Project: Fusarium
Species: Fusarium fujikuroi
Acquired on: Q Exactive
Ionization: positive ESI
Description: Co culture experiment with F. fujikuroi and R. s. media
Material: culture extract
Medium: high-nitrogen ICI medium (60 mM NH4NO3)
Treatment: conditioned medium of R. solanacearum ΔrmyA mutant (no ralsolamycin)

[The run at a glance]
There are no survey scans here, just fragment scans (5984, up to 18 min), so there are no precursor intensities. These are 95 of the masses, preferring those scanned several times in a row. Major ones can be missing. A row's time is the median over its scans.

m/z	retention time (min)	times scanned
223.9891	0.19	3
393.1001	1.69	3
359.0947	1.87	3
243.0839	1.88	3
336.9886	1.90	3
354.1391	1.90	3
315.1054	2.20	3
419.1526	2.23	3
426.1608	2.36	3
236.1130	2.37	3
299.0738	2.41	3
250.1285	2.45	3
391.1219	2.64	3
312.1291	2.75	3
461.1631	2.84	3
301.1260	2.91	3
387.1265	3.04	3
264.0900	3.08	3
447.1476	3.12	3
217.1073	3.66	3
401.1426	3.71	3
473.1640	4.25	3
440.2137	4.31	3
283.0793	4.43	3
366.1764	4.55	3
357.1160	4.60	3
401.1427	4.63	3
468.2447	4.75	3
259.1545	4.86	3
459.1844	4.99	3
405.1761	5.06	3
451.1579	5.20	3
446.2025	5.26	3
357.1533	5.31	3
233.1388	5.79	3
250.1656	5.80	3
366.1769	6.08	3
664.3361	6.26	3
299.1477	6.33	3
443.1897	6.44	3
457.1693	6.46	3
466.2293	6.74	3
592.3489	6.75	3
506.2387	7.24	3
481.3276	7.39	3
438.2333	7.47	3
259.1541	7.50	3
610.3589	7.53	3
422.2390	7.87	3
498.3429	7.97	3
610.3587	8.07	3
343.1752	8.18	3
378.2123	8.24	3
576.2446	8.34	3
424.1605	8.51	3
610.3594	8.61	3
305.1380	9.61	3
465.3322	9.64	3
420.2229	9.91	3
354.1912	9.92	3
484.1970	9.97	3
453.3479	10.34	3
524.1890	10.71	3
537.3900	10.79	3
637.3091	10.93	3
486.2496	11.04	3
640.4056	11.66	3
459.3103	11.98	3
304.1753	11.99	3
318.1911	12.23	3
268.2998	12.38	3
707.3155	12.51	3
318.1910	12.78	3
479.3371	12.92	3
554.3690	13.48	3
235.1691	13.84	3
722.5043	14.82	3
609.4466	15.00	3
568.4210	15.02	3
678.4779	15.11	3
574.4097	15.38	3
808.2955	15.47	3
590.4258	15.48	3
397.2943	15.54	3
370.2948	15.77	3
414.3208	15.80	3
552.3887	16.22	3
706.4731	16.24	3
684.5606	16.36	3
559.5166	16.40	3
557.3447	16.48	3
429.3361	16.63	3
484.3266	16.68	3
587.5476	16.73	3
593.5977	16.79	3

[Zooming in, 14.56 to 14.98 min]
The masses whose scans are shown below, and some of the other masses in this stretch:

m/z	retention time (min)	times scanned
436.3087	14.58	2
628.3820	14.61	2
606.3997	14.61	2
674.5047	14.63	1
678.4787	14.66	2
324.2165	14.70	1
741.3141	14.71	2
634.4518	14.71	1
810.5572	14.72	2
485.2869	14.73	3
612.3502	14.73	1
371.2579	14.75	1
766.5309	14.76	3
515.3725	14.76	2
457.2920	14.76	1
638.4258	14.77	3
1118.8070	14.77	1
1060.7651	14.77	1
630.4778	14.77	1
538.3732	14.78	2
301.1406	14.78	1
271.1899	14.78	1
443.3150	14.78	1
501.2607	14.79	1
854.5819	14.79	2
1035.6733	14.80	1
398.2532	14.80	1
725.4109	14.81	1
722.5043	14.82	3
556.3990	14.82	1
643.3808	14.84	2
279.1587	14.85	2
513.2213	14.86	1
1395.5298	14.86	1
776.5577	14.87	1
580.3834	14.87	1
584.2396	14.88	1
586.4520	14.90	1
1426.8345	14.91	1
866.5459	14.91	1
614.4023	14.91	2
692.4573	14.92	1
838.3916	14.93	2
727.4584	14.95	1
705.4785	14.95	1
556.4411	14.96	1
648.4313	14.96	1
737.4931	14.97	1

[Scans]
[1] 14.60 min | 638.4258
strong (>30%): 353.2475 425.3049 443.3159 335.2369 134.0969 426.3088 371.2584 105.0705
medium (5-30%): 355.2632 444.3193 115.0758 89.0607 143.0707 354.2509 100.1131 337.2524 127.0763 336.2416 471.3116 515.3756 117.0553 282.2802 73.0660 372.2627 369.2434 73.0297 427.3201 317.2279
Small ions: 134.0969 C9H12N+, 127.0763 C7H11O2+, 117.0553 C5H9O3+, 105.0705 C8H9+, 100.1131 C6H14N+, 89.0607 C4H9O2+, 73.0660 C4H9O+, 73.0297 C3H5O2+. No confident formula. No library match.

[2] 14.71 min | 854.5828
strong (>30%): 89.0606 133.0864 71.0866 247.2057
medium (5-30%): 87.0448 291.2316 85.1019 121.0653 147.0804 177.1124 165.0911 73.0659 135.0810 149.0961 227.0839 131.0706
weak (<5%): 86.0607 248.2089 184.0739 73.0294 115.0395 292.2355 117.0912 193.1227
Tentatively CCCCCCCCCc1ccc(OCCOCCOCCOCCOCCOCCOCCOCCOCCOCCOCCOCCOCCOCCO)cc1 or a related isomer (C43H80O15, [M+NH4]+).
Ranked candidates for C43H80O15 [M+NH4]+: CCCCCCCCCc1ccc(OCCOCCOCCOCCOCCOCCOCCOCCOCCOCCOCCOCCOCCOCCO)cc1, p=0.33; CCC(C)CCC(CC)c1ccc(OCCOCCOCCOCCOCCOCCOCCOCCOCCOCCOCCOCCOCCOCCO)cc1, p=0.06; CCCCCCC(C)(C)c1ccc(OCCOCCOCCOCCOCCOCCOCCOCCOCCOCCOCCOCCOCCOCCO)cc1, p=0.04; something else, p=0.57
Peaks: 71.0866 C5H11+; 73.0659 C4H9O+; 85.1019 C6H13+; 87.0448 C4H7O2+; 89.0606 C4H9O2+; 121.0653 C8H9O+; 131.0706 C6H11O3+; 133.0864 C6H13O3+; 135.0810 C9H11O+; 147.0804 C10H11O+; 149.0961 C10H13O+; 165.0911 C10H13O2+; 177.1124 C8H17O4+; 247.2057 C17H27O+; 291.2316 C19H31O2+

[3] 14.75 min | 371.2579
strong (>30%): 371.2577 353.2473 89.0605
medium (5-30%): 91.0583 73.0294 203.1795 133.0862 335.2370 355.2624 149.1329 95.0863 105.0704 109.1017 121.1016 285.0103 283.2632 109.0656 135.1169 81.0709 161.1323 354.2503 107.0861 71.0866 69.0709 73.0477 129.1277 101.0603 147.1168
Composition C24H35O3+; not identified further.
Peaks: 69.0709 C5H9+; 71.0866 C5H11+; 73.0294 C3H5O2+; 81.0709 C6H9+; 95.0863 C7H11+; 101.0603 C5H9O2+; 105.0704 C8H9+; 107.0861 C8H11+; 109.0656 C7H9O+; 109.1017 C8H13+; 121.1016 C9H13+; 129.1277 C8H17O+; 135.1169 C10H15+; 147.1168 C11H15+; 149.1329 C11H17+; 161.1323 C12H17+; 203.1795 C15H23+; 335.2370 C24H31O+ loss of 2 H2O; 353.2473 C24H33O2+ loss of H2O; 371.2577 C24H35O3+ (precursor)

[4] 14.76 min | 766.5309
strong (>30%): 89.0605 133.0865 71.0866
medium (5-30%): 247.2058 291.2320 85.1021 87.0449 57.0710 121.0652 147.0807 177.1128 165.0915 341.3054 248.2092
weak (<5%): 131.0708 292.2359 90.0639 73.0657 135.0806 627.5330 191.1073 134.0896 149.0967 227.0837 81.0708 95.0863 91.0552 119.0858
Tentatively CCCCCCCCCc1ccc(OCCOCCOCCOCCOCCOCCOCCOCCOCCOCCOCCOCCO)cc1 or a related isomer (C39H72O13, [M+NH4]+).
Ranked candidates for C39H72O13 [M+NH4]+: CCCCCCCCCc1ccc(OCCOCCOCCOCCOCCOCCOCCOCCOCCOCCOCCOCCO)cc1, p=0.34; CCCCCCC(C)(C)c1ccc(OCCOCCOCCOCCOCCOCCOCCOCCOCCOCCOCCOCCO)cc1, p=0.10; CCC(C)CCC(CC)c1ccc(OCCOCCOCCOCCOCCOCCOCCOCCOCCOCCOCCOCCO)cc1, p=0.06; CCCCC(CCCC)c1ccc(OCCOCCOCCOCCOCCOCCOCCOCCOCCOCCOCCOCCO)cc1, p=0.03; something else, p=0.47
Peaks: 57.0710 C4H9+; 71.0866 C5H11+; 85.1021 C6H13+; 87.0449 C4H7O2+; 89.0605 C4H9O2+; 121.0652 C8H9O+; 131.0708 C6H11O3+; 133.0865 C6H13O3+; 147.0807 C10H11O+; 165.0915 C10H13O2+; 177.1128 C8H17O4+; 247.2058 C17H27O+; 291.2320 C19H31O2+; 341.3054 C21H41O3+

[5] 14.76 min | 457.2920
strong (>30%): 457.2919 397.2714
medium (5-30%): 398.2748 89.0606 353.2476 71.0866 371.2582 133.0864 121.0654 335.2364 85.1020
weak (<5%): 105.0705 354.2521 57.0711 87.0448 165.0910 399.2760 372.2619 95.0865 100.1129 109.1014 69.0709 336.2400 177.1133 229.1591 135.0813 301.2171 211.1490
Ion C26H42NaO5+, likely [M+Na]+ of C26H42O5; structure open.
Peaks: 57.0711 C4H9+; 71.0866 C5H11+; 85.1020 C6H13+; 87.0448 C4H7O2+; 105.0705 C8H9+; 121.0654 C8H9O+; 165.0910 C10H13O2+; 397.2714 C24H38NaO3+ loss of C2H4O2; 457.2919 C26H42NaO5+ (precursor)

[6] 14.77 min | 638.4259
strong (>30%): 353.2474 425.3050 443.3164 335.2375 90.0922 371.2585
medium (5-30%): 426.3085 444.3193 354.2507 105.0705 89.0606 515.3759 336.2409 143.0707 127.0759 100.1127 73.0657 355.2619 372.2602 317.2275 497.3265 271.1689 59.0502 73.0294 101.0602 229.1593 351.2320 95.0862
Small ions: 105.0705 C8H9+, 100.1127 C6H14N+, 95.0862 C7H11+, 90.0922 C4H12NO+, 89.0606 C4H9O2+, 73.0657 C4H9O+, 73.0294 C3H5O2+, 59.0502 C3H7O+. No confident formula. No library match.

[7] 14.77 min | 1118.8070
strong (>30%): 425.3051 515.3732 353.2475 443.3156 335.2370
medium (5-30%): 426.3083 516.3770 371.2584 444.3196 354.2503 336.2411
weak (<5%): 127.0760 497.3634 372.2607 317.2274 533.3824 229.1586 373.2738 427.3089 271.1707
Ion C64H112NO14+, likely [2M+NH4]+ of C32H54O7; structure open. Another ion of the same compound would help confirm this.
Peaks: 127.0760 C7H11O2+; 335.2370 C24H31O+; 353.2475 C24H33O2+; 371.2584 C24H35O3+; 425.3051 C28H41O3+; 443.3156 C28H43O4+; 497.3634 C32H49O4+; 515.3732 C32H51O5+

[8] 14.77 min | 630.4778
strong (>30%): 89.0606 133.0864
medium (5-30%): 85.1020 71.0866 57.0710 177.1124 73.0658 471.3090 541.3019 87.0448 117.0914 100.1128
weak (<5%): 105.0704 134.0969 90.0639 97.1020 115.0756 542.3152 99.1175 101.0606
Tentatively CCCCCCCCCCCOCCOCCOCCOCCOCCOCCOCCOCCOCCOCCO or a related isomer (C31H64O11, [M+NH4]+).
Peaks: 57.0710 C4H9+; 71.0866 C5H11+; 73.0658 C4H9O+; 85.1020 C6H13+; 87.0448 C4H7O2+; 89.0606 C4H9O2+; 97.1020 C7H13+; 105.0704 C8H9+; 117.0914 C6H13O2+; 133.0864 C6H13O3+; 177.1124 C8H17O4+

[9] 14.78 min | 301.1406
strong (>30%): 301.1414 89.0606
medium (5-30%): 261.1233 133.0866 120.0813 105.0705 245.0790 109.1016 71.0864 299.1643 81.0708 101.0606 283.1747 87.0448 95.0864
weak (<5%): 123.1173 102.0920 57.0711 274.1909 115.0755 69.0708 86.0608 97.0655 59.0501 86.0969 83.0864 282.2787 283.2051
Neutral losses: C4H8 to 245.0790. Small ions: 123.1173 C9H15+, 120.0813 C8H10N+, 109.1016 C8H13+, 105.0705 C8H9+, 102.0920 C5H12NO+, 101.0606 C5H9O2+, 97.0655 C6H9O+, 95.0864 C7H11+, 89.0606 C4H9O2+, 87.0448 C4H7O2+, 86.0969 C5H12N+, 86.0608 C4H8NO+, 83.0864 C6H11+, 81.0708 C6H9+, 71.0864 C5H11+, 69.0708 C5H9+, 59.0501 C3H7O+, 57.0711 C4H9+. No confident formula. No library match.

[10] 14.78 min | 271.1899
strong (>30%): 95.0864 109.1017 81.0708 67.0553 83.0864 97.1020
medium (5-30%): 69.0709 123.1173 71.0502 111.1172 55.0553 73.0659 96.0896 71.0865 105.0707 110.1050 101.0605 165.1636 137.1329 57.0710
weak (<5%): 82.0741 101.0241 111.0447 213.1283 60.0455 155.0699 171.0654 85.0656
Ion C15H27O4+; neutral C15H26O4, RDBE 3; structure open.
Peaks: 55.0553 C4H7+; 57.0710 C4H9+; 67.0553 C5H7+; 69.0709 C5H9+; 71.0502 C4H7O+; 71.0865 C5H11+; 73.0659 C4H9O+; 81.0708 C6H9+; 83.0864 C6H11+; 95.0864 C7H11+; 97.1020 C7H13+; 101.0241 C4H5O3+; 101.0605 C5H9O2+; 105.0707 C8H9+; 109.1017 C8H13+; 111.0447 C6H7O2+; 111.1172 C8H15+; 123.1173 C9H15+; 137.1329 C10H17+; 165.1636 C12H21+

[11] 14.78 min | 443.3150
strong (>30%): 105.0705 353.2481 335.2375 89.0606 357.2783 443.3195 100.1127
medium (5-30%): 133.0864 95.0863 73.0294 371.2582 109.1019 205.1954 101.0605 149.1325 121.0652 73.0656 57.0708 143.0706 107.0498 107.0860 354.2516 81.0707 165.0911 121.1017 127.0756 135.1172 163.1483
Composition C28H43O4+; not identified further.
Peaks: 57.0708 C4H9+; 73.0294 C3H5O2+; 73.0656 C4H9O+; 81.0707 C6H9+; 95.0863 C7H11+; 101.0605 C5H9O2+; 105.0705 C8H9+; 107.0498 C7H7O+; 107.0860 C8H11+; 109.1019 C8H13+; 121.0652 C8H9O+; 121.1017 C9H13+; 127.0756 C7H11O2+; 135.1172 C10H15+; 149.1325 C11H17+; 163.1483 C12H19+; 165.0911 C10H13O2+; 205.1954 C15H25+; 353.2481 C24H33O2+ loss of C4H10O2; 357.2783 C24H37O2+ loss of C4H6O2; 371.2582 C24H35O3+ loss of C4H8O; 443.3195 C28H43O4+ (precursor)

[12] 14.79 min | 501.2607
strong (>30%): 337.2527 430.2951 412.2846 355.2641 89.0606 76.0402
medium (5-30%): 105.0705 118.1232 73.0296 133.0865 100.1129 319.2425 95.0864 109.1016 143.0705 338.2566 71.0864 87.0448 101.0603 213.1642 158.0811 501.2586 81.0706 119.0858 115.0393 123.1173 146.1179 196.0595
Small ions: 123.1173 C9H15+, 119.0858 C9H11+, 118.1232 C6H16NO+, 115.0393 C5H7O3+, 109.1016 C8H13+, 105.0705 C8H9+, 100.1129 C6H14N+, 95.0864 C7H11+, 89.0606 C4H9O2+, 87.0448 C4H7O2+, 81.0706 C6H9+, 76.0402 C2H6NO2+, 73.0296 C3H5O2+, 71.0864 C5H11+. No confident formula. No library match.

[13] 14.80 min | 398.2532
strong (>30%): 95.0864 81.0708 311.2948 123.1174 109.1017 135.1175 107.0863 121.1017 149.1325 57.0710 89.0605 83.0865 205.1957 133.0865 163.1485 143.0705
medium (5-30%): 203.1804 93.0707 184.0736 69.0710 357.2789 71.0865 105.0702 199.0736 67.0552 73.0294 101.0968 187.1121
Tentative composition C21H36NO6+.
Peaks: 57.0710 C4H9+; 67.0552 C5H7+; 69.0710 C5H9+; 71.0865 C5H11+; 73.0294 C3H5O2+; 81.0708 C6H9+; 83.0865 C6H11+; 93.0707 C7H9+; 95.0864 C7H11+; 101.0968 C6H13O+; 105.0702 C8H9+; 107.0863 C8H11+; 109.1017 C8H13+; 121.1017 C9H13+; 123.1174 C9H15+; 135.1175 C10H15+; 149.1325 C11H17+; 163.1485 C12H19+; 187.1121 C13H15O+; 203.1804 C15H23+; 205.1957 C15H25+

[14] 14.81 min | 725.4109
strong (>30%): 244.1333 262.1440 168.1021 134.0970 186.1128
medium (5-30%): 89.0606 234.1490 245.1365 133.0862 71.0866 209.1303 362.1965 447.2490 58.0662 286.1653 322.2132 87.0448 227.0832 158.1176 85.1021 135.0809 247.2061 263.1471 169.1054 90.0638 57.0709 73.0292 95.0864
Tentative composition C39H57N4O9+.
Peaks: 57.0709 C4H9+; 58.0662 C3H8N+; 71.0866 C5H11+; 73.0292 C3H5O2+; 85.1021 C6H13+; 87.0448 C4H7O2+; 95.0864 C7H11+; 134.0970 C9H12N+; 135.0809 C9H11O+; 158.1176 C8H16NO2+; 168.1021 C9H14NO2+; 186.1128 C9H16NO3+; 209.1303 C11H17N2O2+; 227.0832 C13H11N2O2+; 234.1490 C14H20NO2+; 244.1333 C15H18NO2+; 247.2061 C17H27O+; 262.1440 C15H20NO3+; 286.1653 C14H24NO5+; 322.2132 C17H28N3O3+; 362.1965 C20H28NO5+

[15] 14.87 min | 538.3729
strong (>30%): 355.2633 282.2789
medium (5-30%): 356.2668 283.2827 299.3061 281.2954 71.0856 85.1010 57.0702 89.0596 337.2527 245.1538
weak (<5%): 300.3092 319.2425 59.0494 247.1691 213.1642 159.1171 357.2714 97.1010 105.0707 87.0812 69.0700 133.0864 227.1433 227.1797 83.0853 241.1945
Tentative composition C30H52NO7+. Some main peaks are unassigned, so the spectrum may be mixed.

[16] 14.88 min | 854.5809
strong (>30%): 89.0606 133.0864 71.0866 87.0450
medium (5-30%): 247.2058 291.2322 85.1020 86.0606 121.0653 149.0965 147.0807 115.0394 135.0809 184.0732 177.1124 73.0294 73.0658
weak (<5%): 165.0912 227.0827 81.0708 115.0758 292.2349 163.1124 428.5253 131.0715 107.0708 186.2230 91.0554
Tentatively CCCCCCCCCc1ccc(OCCOCCOCCOCCOCCOCCOCCOCCOCCOCCOCCOCCOCCOCCO)cc1 or a related isomer (C43H80O15, [M+NH4]+).
Ranked candidates for C43H80O15 [M+NH4]+: CCCCCCCCCc1ccc(OCCOCCOCCOCCOCCOCCOCCOCCOCCOCCOCCOCCOCCOCCO)cc1, p=0.33; CCC(C)CCC(CC)c1ccc(OCCOCCOCCOCCOCCOCCOCCOCCOCCOCCOCCOCCOCCOCCO)cc1, p=0.06; CCCCCCC(C)(C)c1ccc(OCCOCCOCCOCCOCCOCCOCCOCCOCCOCCOCCOCCOCCOCCO)cc1, p=0.04; something else, p=0.57
Peaks: 71.0866 C5H11+; 73.0294 C3H5O2+; 73.0658 C4H9O+; 85.1020 C6H13+; 87.0450 C4H7O2+; 89.0606 C4H9O2+; 115.0394 C5H7O3+; 121.0653 C8H9O+; 133.0864 C6H13O3+; 135.0809 C9H11O+; 147.0807 C10H11O+; 149.0965 C10H13O+; 165.0912 C10H13O2+; 177.1124 C8H17O4+; 247.2058 C17H27O+; 291.2322 C19H31O2+

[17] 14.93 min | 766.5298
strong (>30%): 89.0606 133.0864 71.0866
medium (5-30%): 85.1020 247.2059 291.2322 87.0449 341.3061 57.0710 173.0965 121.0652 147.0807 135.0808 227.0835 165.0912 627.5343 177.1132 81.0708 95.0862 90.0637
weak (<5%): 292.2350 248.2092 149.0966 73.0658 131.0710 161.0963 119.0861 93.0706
Tentatively CCCCCCCCCc1ccc(OCCOCCOCCOCCOCCOCCOCCOCCOCCOCCOCCOCCO)cc1 or a related isomer (C39H72O13, [M+NH4]+).
Ranked candidates for C39H72O13 [M+NH4]+: CCCCCCCCCc1ccc(OCCOCCOCCOCCOCCOCCOCCOCCOCCOCCOCCOCCO)cc1, p=0.33; CCCCCCC(C)(C)c1ccc(OCCOCCOCCOCCOCCOCCOCCOCCOCCOCCOCCOCCO)cc1, p=0.04; something else, p=0.63
Peaks: 57.0710 C4H9+; 71.0866 C5H11+; 73.0658 C4H9O+; 81.0708 C6H9+; 85.1020 C6H13+; 87.0449 C4H7O2+; 89.0606 C4H9O2+; 95.0862 C7H11+; 121.0652 C8H9O+; 131.0710 C6H11O3+; 133.0864 C6H13O3+; 135.0808 C9H11O+; 147.0807 C10H11O+; 149.0966 C10H13O+; 165.0912 C10H13O2+; 173.0965 C12H13O+; 177.1132 C8H17O4+; 247.2059 C17H27O+; 291.2322 C19H31O2+; 341.3061 C21H41O3+

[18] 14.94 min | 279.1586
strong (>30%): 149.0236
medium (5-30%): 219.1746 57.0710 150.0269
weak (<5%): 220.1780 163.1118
Tentatively Dibutyl phthalate, CCCCOC(=O)c1ccccc1C(=O)OCCCC or a related isomer (C16H22O4, [M+H]+). Class: Benzene and substituted derivatives.
Peaks: 57.0710 C4H9+; 149.0236 C8H5O3+

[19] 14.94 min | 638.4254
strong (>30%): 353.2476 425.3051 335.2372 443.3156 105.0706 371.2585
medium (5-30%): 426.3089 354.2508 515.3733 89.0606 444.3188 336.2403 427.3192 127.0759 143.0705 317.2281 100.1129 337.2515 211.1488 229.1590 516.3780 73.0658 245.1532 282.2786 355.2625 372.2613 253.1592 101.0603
Small ions: 105.0706 C8H9+, 100.1129 C6H14N+, 89.0606 C4H9O2+, 73.0658 C4H9O+. No confident formula. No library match.

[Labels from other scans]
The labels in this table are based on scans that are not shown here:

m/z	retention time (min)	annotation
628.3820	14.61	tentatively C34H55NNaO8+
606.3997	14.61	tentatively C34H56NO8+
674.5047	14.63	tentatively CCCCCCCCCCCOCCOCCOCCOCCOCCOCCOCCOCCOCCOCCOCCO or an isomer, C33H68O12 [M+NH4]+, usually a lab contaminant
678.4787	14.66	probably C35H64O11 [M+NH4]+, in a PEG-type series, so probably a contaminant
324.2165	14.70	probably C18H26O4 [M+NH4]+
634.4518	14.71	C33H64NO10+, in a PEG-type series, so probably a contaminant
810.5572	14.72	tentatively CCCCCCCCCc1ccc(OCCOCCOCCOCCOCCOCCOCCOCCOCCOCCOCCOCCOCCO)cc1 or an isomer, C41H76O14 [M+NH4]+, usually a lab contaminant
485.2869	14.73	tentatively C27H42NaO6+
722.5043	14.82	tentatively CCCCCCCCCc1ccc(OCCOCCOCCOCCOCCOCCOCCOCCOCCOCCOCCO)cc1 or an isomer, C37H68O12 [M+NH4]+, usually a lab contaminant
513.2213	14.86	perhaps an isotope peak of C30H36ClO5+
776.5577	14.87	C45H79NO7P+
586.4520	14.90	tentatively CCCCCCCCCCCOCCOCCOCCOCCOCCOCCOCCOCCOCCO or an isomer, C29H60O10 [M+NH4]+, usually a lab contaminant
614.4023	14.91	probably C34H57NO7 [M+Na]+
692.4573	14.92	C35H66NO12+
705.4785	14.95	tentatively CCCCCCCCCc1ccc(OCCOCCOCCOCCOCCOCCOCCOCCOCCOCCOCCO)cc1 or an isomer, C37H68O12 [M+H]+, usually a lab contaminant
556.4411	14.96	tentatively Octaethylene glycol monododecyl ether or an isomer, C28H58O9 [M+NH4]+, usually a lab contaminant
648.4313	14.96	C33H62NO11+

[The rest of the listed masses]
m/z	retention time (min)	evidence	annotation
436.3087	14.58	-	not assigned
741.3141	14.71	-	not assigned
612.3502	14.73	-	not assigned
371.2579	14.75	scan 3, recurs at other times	C24H35O3+ (perhaps background, or a peak's tail)
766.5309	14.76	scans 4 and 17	tentatively CCCCCCCCCc1ccc(OCCOCCOCCOCCOCCOCCOCCOCCOCCOCCOCCOCCO)cc1 or an isomer, C39H72O13 [M+NH4]+, usually a lab contaminant
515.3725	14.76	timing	probably [M+H-2H2O]+ of the molecule that gives 1118.8070 (C32H54O7)
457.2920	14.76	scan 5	probably C26H42O5 [M+Na]+
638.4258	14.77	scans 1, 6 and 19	not assigned
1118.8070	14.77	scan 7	probably C32H54O7 [2M+NH4]+
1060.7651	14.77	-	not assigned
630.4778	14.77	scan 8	tentatively CCCCCCCCCCCOCCOCCOCCOCCOCCOCCOCCOCCOCCOCCO or an isomer, C31H64O11 [M+NH4]+, usually a lab contaminant
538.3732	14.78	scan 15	tentatively C30H52NO7+ (the spectrum may be mixed)
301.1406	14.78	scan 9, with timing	probably [M+Na]+ of the molecule that gives 279.1587 (tentatively Dibutyl phthalate or an isomer), usually a lab contaminant
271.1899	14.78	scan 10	C15H27O4+
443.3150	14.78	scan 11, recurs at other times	C28H43O4+ (perhaps background, or a peak's tail)
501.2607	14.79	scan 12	not assigned
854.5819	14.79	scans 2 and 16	tentatively CCCCCCCCCc1ccc(OCCOCCOCCOCCOCCOCCOCCOCCOCCOCCOCCOCCOCCOCCO)cc1 or an isomer, C43H80O15 [M+NH4]+, usually a lab contaminant
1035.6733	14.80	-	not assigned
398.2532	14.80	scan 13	tentatively C21H36NO6+
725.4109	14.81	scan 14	tentatively C39H57N4O9+
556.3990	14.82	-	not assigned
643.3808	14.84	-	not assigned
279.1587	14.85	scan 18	tentatively Dibutyl phthalate or an isomer, C16H22O4 [M+H]+, usually a lab contaminant
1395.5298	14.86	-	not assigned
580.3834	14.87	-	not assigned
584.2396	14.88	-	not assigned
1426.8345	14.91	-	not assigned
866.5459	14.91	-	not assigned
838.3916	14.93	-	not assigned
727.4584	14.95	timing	probably [M+Na]+ of the molecule that gives 705.4785 (C37H68O12), usually a lab contaminant
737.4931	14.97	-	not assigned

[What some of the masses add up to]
- At 14.77 min, 2 masses probably come from one molecule, C32H54O7: 1118.8070 [2M+NH4]+ and 515.3725 [M+H-2H2O]+.
- At 14.85 min, 2 masses probably come from one molecule, tentatively Dibutyl phthalate or an isomer (C16H22O4), usually a lab contaminant: 279.1587 [M+H]+ and 301.1406 [M+Na]+.
- At 14.95 min, 2 masses probably come from one molecule, tentatively CCCCCCCCCc1ccc(OCCOCCOCCOCCOCCOCCOCCOCCOCCOCCOCCO)cc1 or an isomer (C37H68O12), usually a lab contaminant: 705.4785 [M+H]+ and 727.4584 [M+Na]+.